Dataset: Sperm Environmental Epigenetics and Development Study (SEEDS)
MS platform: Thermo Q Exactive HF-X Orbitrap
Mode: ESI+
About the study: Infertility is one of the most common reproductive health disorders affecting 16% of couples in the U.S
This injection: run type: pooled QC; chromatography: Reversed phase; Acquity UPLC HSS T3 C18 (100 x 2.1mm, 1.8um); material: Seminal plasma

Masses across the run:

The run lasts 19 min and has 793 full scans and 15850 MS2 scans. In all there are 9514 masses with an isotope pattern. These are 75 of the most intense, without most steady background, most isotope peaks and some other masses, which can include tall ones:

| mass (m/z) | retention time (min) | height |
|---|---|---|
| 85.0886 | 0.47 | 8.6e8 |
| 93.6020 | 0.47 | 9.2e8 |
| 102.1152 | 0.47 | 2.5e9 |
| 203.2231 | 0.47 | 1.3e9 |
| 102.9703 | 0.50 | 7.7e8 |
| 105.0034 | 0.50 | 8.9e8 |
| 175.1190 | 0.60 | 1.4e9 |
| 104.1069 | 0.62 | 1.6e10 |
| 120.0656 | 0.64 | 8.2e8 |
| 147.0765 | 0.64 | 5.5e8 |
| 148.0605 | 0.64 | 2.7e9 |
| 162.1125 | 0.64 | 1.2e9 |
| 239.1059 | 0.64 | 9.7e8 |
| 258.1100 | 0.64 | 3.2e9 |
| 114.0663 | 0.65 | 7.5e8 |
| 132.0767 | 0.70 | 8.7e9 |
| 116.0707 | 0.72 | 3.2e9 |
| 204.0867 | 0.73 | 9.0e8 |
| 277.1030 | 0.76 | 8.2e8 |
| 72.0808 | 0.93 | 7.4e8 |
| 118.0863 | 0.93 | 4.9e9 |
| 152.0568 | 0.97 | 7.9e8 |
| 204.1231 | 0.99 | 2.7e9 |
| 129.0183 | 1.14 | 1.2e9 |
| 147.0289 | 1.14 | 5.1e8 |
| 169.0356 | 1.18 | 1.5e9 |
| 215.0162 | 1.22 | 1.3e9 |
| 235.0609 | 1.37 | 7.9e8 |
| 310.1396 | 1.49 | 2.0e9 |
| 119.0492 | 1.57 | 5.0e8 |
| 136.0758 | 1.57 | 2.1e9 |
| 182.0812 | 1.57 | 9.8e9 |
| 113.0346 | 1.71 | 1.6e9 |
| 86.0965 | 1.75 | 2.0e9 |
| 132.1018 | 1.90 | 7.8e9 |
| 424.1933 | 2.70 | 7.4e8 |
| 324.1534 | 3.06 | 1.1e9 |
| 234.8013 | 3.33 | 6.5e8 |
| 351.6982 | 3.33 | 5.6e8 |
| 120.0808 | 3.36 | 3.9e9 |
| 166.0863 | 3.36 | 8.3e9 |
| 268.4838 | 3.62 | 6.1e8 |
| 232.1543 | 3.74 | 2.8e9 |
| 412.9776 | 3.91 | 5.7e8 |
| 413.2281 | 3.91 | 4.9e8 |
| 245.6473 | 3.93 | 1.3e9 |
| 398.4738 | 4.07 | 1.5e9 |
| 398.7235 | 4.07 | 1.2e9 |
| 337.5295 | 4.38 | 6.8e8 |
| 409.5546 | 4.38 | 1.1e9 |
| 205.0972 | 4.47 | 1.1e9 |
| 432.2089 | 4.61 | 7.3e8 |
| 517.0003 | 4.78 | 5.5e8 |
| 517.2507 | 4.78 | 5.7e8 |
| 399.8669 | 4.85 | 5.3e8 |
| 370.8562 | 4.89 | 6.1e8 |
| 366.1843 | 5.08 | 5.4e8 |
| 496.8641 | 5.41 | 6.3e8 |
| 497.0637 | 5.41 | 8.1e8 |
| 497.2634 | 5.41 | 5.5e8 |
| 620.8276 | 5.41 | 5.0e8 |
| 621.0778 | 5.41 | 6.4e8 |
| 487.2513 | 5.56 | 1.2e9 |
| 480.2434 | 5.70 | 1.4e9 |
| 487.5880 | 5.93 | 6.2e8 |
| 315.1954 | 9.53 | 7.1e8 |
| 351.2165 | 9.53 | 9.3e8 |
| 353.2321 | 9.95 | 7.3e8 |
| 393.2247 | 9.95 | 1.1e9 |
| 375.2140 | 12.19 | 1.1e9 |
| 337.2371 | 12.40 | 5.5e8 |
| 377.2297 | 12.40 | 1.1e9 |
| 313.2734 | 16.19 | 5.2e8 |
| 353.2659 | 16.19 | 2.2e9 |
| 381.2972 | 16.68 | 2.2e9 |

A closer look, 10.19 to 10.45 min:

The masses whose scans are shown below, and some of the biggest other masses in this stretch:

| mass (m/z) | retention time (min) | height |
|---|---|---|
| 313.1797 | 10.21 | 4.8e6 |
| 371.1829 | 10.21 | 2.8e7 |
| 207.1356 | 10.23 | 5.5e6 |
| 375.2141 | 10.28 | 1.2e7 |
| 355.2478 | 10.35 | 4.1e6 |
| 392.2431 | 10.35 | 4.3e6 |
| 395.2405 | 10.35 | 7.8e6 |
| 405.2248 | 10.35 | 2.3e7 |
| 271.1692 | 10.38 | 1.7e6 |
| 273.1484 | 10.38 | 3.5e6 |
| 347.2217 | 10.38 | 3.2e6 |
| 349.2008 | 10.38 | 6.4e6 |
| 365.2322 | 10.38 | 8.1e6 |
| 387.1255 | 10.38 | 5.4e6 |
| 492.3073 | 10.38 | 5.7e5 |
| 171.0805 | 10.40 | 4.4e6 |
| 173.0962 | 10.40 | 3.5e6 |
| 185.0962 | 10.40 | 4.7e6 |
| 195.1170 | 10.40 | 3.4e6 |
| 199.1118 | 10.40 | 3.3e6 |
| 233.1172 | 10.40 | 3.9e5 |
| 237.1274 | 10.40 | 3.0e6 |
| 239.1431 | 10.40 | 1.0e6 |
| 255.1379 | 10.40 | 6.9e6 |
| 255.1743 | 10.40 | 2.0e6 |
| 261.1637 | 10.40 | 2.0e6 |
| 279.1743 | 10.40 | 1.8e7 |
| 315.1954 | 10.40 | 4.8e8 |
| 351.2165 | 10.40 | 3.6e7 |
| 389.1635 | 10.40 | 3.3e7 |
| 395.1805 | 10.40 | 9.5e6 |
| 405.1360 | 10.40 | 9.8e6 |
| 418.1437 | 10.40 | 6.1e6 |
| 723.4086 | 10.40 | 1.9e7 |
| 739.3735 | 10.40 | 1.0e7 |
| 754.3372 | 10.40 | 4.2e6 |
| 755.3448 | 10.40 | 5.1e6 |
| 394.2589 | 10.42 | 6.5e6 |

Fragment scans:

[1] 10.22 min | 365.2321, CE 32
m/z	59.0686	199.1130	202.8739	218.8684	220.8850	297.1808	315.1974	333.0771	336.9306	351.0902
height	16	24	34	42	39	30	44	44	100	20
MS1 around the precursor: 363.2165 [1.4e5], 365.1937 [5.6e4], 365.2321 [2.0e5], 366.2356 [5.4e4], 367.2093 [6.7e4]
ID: Tentative composition C21H33O5+. A better scan would help confirm this. Some main peaks are unassigned, so the spectrum may be mixed.

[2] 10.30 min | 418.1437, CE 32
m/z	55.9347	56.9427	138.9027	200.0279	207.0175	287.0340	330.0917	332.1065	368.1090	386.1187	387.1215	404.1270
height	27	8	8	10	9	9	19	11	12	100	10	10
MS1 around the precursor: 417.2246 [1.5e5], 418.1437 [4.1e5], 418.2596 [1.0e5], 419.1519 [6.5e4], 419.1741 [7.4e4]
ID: Probably not a sample metabolite as such: iron adduct ion, FeC18H33NO4Cl+. A better scan would help confirm this. (p = 0.76)

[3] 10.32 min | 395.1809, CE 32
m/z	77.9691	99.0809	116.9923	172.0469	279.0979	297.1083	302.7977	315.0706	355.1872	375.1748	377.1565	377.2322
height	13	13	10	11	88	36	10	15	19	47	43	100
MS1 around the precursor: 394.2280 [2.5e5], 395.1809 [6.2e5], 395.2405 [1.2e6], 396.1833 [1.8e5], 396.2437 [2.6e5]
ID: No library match. No formula scored well. Losses from the precursor: HF to 375.1748. Small ions: 99.0809 C6H11O+. The spectrum may be mixed.

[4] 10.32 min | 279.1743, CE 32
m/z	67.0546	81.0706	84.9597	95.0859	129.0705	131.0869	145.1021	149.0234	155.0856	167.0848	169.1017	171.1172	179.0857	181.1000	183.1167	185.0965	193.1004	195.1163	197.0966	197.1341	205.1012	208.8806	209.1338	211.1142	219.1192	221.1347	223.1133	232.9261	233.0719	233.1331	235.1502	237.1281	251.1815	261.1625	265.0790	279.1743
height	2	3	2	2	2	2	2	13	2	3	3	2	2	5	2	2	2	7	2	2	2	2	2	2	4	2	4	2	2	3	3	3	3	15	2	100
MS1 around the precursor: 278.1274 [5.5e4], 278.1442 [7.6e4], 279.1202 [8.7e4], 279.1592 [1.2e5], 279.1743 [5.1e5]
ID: Ion formula C20H23O+; adduct and structure open. Another ion of the same compound would help confirm this.

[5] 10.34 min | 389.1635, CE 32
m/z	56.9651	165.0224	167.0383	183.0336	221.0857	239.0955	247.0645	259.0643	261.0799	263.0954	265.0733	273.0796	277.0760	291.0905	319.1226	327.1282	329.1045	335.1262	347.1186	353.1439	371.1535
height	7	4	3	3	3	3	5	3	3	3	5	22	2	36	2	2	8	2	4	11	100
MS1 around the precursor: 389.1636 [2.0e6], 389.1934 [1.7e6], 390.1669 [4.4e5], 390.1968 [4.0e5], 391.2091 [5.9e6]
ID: Likely metal adduct ion. (p = 0.52)

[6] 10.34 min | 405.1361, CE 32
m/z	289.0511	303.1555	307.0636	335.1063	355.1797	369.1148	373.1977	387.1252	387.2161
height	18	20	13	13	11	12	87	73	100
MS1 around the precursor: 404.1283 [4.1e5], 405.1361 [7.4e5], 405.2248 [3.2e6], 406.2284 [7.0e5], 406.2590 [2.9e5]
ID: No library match. No formula scored well. Losses from the precursor: H2O to 387.1252. The spectrum may be mixed.

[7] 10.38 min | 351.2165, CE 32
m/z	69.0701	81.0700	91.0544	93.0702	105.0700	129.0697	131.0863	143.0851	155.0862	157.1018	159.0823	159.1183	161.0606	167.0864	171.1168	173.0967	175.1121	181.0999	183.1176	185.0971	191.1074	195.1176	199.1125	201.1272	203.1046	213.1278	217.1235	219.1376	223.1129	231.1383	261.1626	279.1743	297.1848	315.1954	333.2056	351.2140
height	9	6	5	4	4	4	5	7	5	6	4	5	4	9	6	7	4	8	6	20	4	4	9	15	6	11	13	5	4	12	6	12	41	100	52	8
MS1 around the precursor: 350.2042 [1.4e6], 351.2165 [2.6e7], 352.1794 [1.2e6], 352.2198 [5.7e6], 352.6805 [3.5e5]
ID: C20H31O5+; most likely C20H30O5 as [M+H]+. No structure assigned. (p = 0.73).
Peaks: 69.0701 = C5H9+; 81.0700 = C6H9+; 91.0544 = C7H7+; 93.0702 = C7H9+; 105.0700 = C8H9+; 129.0697 = C10H9+; 131.0863 = C10H11+; 143.0851 = C11H11+; 155.0862 = C12H11+; 157.1018 = C12H13+; 167.0864 = C13H11+; 171.1168 = C13H15+; 173.0967 = C12H13O+; 183.1176 = C14H15+; 185.0971 = C13H13O+; 201.1272 = C14H17O+; 217.1235 = C14H17O2+; 219.1376 = C14H19O2+; 231.1383 = C15H19O2+; 279.1743 = C20H23O+; 297.1848 = C20H25O2+; 315.1954 = C20H27O3+; 333.2056 = C20H29O4+; 351.2140 = C20H31O5+ (precursor)

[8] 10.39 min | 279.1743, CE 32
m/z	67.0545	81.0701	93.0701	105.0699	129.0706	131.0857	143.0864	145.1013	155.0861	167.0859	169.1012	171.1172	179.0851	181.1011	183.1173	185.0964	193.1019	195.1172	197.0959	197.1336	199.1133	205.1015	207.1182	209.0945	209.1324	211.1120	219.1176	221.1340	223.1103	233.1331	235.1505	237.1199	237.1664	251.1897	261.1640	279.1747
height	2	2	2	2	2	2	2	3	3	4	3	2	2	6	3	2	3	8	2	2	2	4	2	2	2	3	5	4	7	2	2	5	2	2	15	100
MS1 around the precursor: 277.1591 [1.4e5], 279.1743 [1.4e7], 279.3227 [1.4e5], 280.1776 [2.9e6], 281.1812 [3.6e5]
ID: Appears at about the same time as scan 7, which has this ion among its fragments, so it may be a piece broken off in the ion source. From this scan alone: Ion formula C20H23O+; adduct and structure open. (p = 0.97).
Peaks: 67.0545 = C5H7+; 81.0701 = C6H9+; 93.0701 = C7H9+; 105.0699 = C8H9+; 129.0706 = C10H9+; 131.0857 = C10H11+; 143.0864 = C11H11+; 145.1013 = C11H13+; 155.0861 = C12H11+; 167.0859 = C13H11+; 169.1012 = C13H13+; 171.1172 = C13H15+; 179.0851 = C14H11+; 181.1011 = C14H13+; 183.1173 = C14H15+; 185.0964 = C13H13O+; 193.1019 = C15H13+; 195.1172 = C15H15+; 197.0959 = C14H13O+; 197.1336 = C15H17+; 205.1015 = C16H13+; 209.1324 = C16H17+; 211.1120 = C15H15O+; 219.1176 = C17H15+; 233.1331 = C18H17+; 261.1640 = C20H21+; 279.1747 = C20H23O+ (precursor)

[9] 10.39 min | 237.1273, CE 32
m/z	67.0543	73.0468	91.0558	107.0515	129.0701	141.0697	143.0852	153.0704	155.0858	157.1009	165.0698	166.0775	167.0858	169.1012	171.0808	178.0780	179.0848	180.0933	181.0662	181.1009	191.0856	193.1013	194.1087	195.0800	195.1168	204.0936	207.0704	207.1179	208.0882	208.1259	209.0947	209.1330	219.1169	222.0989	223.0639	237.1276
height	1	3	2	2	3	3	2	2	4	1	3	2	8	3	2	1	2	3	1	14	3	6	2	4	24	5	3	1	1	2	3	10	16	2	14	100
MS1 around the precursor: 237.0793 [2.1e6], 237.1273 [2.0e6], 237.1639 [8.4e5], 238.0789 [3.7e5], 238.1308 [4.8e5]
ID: Comes out with scan 4, which has this ion among its fragments, so it may be a piece broken off in the ion source. From this scan alone: Ion formula C17H17O+; adduct and structure open. (p = 0.93).
Peaks: 67.0543 = C5H7+; 129.0701 = C10H9+; 141.0697 = C11H9+; 143.0852 = C11H11+; 153.0704 = C12H9+; 155.0858 = C12H11+; 157.1009 = C12H13+; 165.0698 = C13H9+; 167.0858 = C13H11+; 169.1012 = C13H13+; 171.0808 = C12H11O+; 179.0848 = C14H11+; 180.0933 = C14H12+•; 181.1009 = C14H13+; 191.0856 = C15H11+; 193.1013 = C15H13+; 195.0800 = C14H11O+; 195.1168 = C15H15+; 204.0936 = C16H12+•; 207.1179 = C16H15+; 209.1330 = C16H17+; 219.1169 = C17H15+; 237.1276 = C17H17O+ (precursor)

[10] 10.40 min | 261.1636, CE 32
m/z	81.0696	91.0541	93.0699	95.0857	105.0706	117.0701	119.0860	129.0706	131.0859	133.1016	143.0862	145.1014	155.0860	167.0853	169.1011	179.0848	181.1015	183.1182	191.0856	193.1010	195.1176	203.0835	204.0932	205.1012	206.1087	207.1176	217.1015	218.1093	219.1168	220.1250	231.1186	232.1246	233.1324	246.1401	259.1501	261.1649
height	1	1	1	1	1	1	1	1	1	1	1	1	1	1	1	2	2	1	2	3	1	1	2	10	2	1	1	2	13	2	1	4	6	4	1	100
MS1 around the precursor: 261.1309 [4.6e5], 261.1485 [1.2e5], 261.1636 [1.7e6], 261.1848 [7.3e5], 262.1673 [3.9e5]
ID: Ion formula C20H21+; adduct and structure open. (p = 0.98).
Peaks: 81.0696 = C6H9+; 91.0541 = C7H7+; 93.0699 = C7H9+; 95.0857 = C7H11+; 105.0706 = C8H9+; 117.0701 = C9H9+; 119.0860 = C9H11+; 129.0706 = C10H9+; 131.0859 = C10H11+; 133.1016 = C10H13+; 143.0862 = C11H11+; 145.1014 = C11H13+; 155.0860 = C12H11+; 167.0853 = C13H11+; 169.1011 = C13H13+; 179.0848 = C14H11+; 181.1015 = C14H13+; 191.0856 = C15H11+; 193.1010 = C15H13+; 195.1176 = C15H15+; 204.0932 = C16H12+•; 205.1012 = C16H13+; 206.1087 = C16H14+•; 207.1176 = C16H15+; 217.1015 = C17H13+; 218.1093 = C17H14+•; 219.1168 = C17H15+; 220.1250 = C17H16+•; 232.1246 = C18H16+•; 233.1324 = C18H17+; 246.1401 = C19H18+•; 261.1649 = C20H21+ (precursor)

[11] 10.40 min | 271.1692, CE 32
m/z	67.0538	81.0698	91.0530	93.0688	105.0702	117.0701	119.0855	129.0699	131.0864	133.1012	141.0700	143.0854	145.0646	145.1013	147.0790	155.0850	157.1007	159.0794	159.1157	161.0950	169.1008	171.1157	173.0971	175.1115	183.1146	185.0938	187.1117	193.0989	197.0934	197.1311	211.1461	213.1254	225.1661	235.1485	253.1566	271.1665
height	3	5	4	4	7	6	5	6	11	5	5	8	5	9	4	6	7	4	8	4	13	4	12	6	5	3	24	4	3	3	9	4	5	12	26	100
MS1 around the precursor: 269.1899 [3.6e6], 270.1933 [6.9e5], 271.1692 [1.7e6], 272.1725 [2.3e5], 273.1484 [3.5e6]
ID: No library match. No formula scored well. Losses from the precursor: 2 H2O to 235.1485. Small ions: 169.1008 C13H13+, 145.1013 C11H13+, 143.0854 C11H11+, 141.0700 C11H9+, 133.1012 C10H13+, 129.0699 C10H9+, 119.0855 C9H11+, 117.0701 C9H9+, 105.0702 C8H9+, 81.0698 C6H9+, 67.0538 C5H7+.

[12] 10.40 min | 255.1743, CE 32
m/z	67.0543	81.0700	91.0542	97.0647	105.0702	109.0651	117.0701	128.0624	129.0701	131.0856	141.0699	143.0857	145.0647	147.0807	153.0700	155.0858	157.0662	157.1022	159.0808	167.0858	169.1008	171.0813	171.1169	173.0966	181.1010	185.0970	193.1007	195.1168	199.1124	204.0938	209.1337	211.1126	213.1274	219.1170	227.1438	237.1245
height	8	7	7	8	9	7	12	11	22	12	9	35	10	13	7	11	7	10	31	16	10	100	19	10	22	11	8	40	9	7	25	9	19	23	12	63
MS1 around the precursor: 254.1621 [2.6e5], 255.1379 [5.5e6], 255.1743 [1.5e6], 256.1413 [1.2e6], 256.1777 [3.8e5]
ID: Ion formula C18H23O+; adduct and structure open. Another ion of the same compound would help confirm this. (p = 0.92).
Peaks: 67.0543 = C5H7+; 81.0700 = C6H9+; 91.0542 = C7H7+; 97.0647 = C6H9O+; 105.0702 = C8H9+; 109.0651 = C7H9O+; 117.0701 = C9H9+; 128.0624 = C10H8+•; 129.0701 = C10H9+; 131.0856 = C10H11+; 141.0699 = C11H9+; 143.0857 = C11H11+; 145.0647 = C10H9O+; 147.0807 = C10H11O+; 153.0700 = C12H9+; 155.0858 = C12H11+; 157.1022 = C12H13+; 159.0808 = C11H11O+; 167.0858 = C13H11+; 169.1008 = C13H13+; 171.0813 = C12H11O+; 171.1169 = C13H15+; 173.0966 = C12H13O+; 181.1010 = C14H13+; 185.0970 = C13H13O+; 193.1007 = C15H13+; 195.1168 = C15H15+; 199.1124 = C14H15O+; 211.1126 = C15H15O+; 213.1274 = C15H17O+; 227.1438 = C16H19O+

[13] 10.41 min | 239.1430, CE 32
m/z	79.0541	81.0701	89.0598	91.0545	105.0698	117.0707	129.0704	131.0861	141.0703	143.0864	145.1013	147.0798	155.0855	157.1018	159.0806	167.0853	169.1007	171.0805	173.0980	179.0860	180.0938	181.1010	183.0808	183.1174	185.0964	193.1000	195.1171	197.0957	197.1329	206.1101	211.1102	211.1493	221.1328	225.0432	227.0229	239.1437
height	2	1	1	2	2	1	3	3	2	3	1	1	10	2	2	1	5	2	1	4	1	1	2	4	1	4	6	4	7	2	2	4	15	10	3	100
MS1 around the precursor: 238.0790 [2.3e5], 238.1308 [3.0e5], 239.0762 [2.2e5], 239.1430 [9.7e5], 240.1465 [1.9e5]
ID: Ion formula C17H19O+; adduct and structure open. (p = 0.99).
Peaks: 79.0541 = C6H7+; 81.0701 = C6H9+; 91.0545 = C7H7+; 105.0698 = C8H9+; 117.0707 = C9H9+; 129.0704 = C10H9+; 131.0861 = C10H11+; 141.0703 = C11H9+; 143.0864 = C11H11+; 145.1013 = C11H13+; 147.0798 = C10H11O+; 155.0855 = C12H11+; 157.1018 = C12H13+; 159.0806 = C11H11O+; 167.0853 = C13H11+; 169.1007 = C13H13+; 171.0805 = C12H11O+; 179.0860 = C14H11+; 181.1010 = C14H13+; 183.0808 = C13H11O+; 183.1174 = C14H15+; 185.0964 = C13H13O+; 195.1171 = C15H15+; 197.0957 = C14H13O+; 197.1329 = C15H17+; 206.1101 = C16H14+•; 221.1328 = C17H17+; 239.1437 = C17H19O+ (precursor)

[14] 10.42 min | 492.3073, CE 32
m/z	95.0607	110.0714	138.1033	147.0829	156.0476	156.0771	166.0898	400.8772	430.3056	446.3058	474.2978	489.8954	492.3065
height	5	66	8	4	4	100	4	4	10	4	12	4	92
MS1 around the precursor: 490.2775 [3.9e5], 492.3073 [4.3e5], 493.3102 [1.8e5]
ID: C26H42N3O6+; most likely C26H41N3O6 as [M+H]+. No structure assigned. (p = 0.79).
Peaks: 95.0607 = C5H7N2+; 110.0714 = C5H8N3+; 138.1033 = C7H12N3+; 156.0771 = C6H10N3O2+; 430.3056 = C25H40N3O3+; 474.2978 = C26H40N3O5+; 492.3065 = C26H42N3O6+ (precursor)
Candidates for C26H41N3O6 [M+H]+, with the chance of each: CCCCCC(O)C=CC1C(O)CC(=O)C1CCCCCCC(=O)NC(Cc1cnc[nH]1)C(=O)O (in silico) 17%; not listed 83%

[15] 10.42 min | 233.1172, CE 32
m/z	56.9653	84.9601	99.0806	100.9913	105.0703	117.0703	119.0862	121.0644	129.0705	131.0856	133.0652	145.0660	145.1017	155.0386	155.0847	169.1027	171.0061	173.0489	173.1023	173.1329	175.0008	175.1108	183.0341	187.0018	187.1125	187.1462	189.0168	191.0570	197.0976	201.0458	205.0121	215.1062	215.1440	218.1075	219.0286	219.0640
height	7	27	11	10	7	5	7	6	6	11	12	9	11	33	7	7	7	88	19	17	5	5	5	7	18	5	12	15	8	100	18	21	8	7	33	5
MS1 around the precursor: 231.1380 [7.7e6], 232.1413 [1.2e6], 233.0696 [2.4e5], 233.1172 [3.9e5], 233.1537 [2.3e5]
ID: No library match. No formula scored well. Small ions: 173.1329 C13H17+, 145.1017 C11H13+, 131.0856 C10H11+, 129.0705 C10H9+, 105.0703 C8H9+, 99.0806 C6H11O+. The spectrum may be mixed.

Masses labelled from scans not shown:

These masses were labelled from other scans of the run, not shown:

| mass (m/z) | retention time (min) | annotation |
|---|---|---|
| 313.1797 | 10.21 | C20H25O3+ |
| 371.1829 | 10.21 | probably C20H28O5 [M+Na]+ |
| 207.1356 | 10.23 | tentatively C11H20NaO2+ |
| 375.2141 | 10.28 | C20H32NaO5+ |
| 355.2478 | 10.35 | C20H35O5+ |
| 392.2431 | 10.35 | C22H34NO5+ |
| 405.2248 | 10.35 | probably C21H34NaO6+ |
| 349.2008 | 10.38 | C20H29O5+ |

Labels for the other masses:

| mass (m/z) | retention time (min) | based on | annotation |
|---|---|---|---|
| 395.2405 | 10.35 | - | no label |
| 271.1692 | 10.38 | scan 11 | no label |
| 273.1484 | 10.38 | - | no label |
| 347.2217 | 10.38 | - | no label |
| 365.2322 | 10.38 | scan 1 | tentatively C21H33O5+ (the spectrum may be mixed) |
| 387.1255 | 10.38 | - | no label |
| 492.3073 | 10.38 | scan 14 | probably C26H41N3O6 [M+H]+ |
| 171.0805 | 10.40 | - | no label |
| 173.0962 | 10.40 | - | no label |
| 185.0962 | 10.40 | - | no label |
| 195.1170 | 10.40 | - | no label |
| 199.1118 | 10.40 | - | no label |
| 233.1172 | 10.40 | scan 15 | no label |
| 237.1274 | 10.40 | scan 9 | C17H17O+ |
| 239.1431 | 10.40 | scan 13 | C17H19O+ |
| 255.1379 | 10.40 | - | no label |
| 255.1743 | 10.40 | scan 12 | probably C18H23O+ |
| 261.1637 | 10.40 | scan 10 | C20H21+ |
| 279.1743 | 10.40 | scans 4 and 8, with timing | C20H23O+, probably an in-source fragment of the molecule that gives 351.2165 (C20H30O5) |
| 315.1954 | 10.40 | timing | probably [M+H-2H2O]+ of the molecule that gives 351.2165 (C20H30O5) |
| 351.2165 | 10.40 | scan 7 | probably C20H30O5 [M+H]+ |
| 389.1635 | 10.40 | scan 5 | probably a metal adduct ion |
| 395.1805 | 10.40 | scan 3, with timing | probably [M+2Na-H]+ of the molecule that gives 351.2165 (C20H30O5) |
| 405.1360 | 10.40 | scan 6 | no label |
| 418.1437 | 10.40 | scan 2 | probably an iron adduct ion |
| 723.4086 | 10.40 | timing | probably [2M+Na]+ of the molecule that gives 351.2165 (C20H30O5) |
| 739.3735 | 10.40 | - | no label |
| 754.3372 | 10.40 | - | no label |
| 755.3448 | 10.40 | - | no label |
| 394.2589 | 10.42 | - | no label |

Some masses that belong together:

- At 10.40 min, 5 masses probably come from one molecule, C20H30O5: 351.2165 [M+H]+, 315.1954 [M+H-2H2O]+, 395.1805 [M+2Na-H]+, 723.4086 [2M+Na]+ and 279.1743 fragment.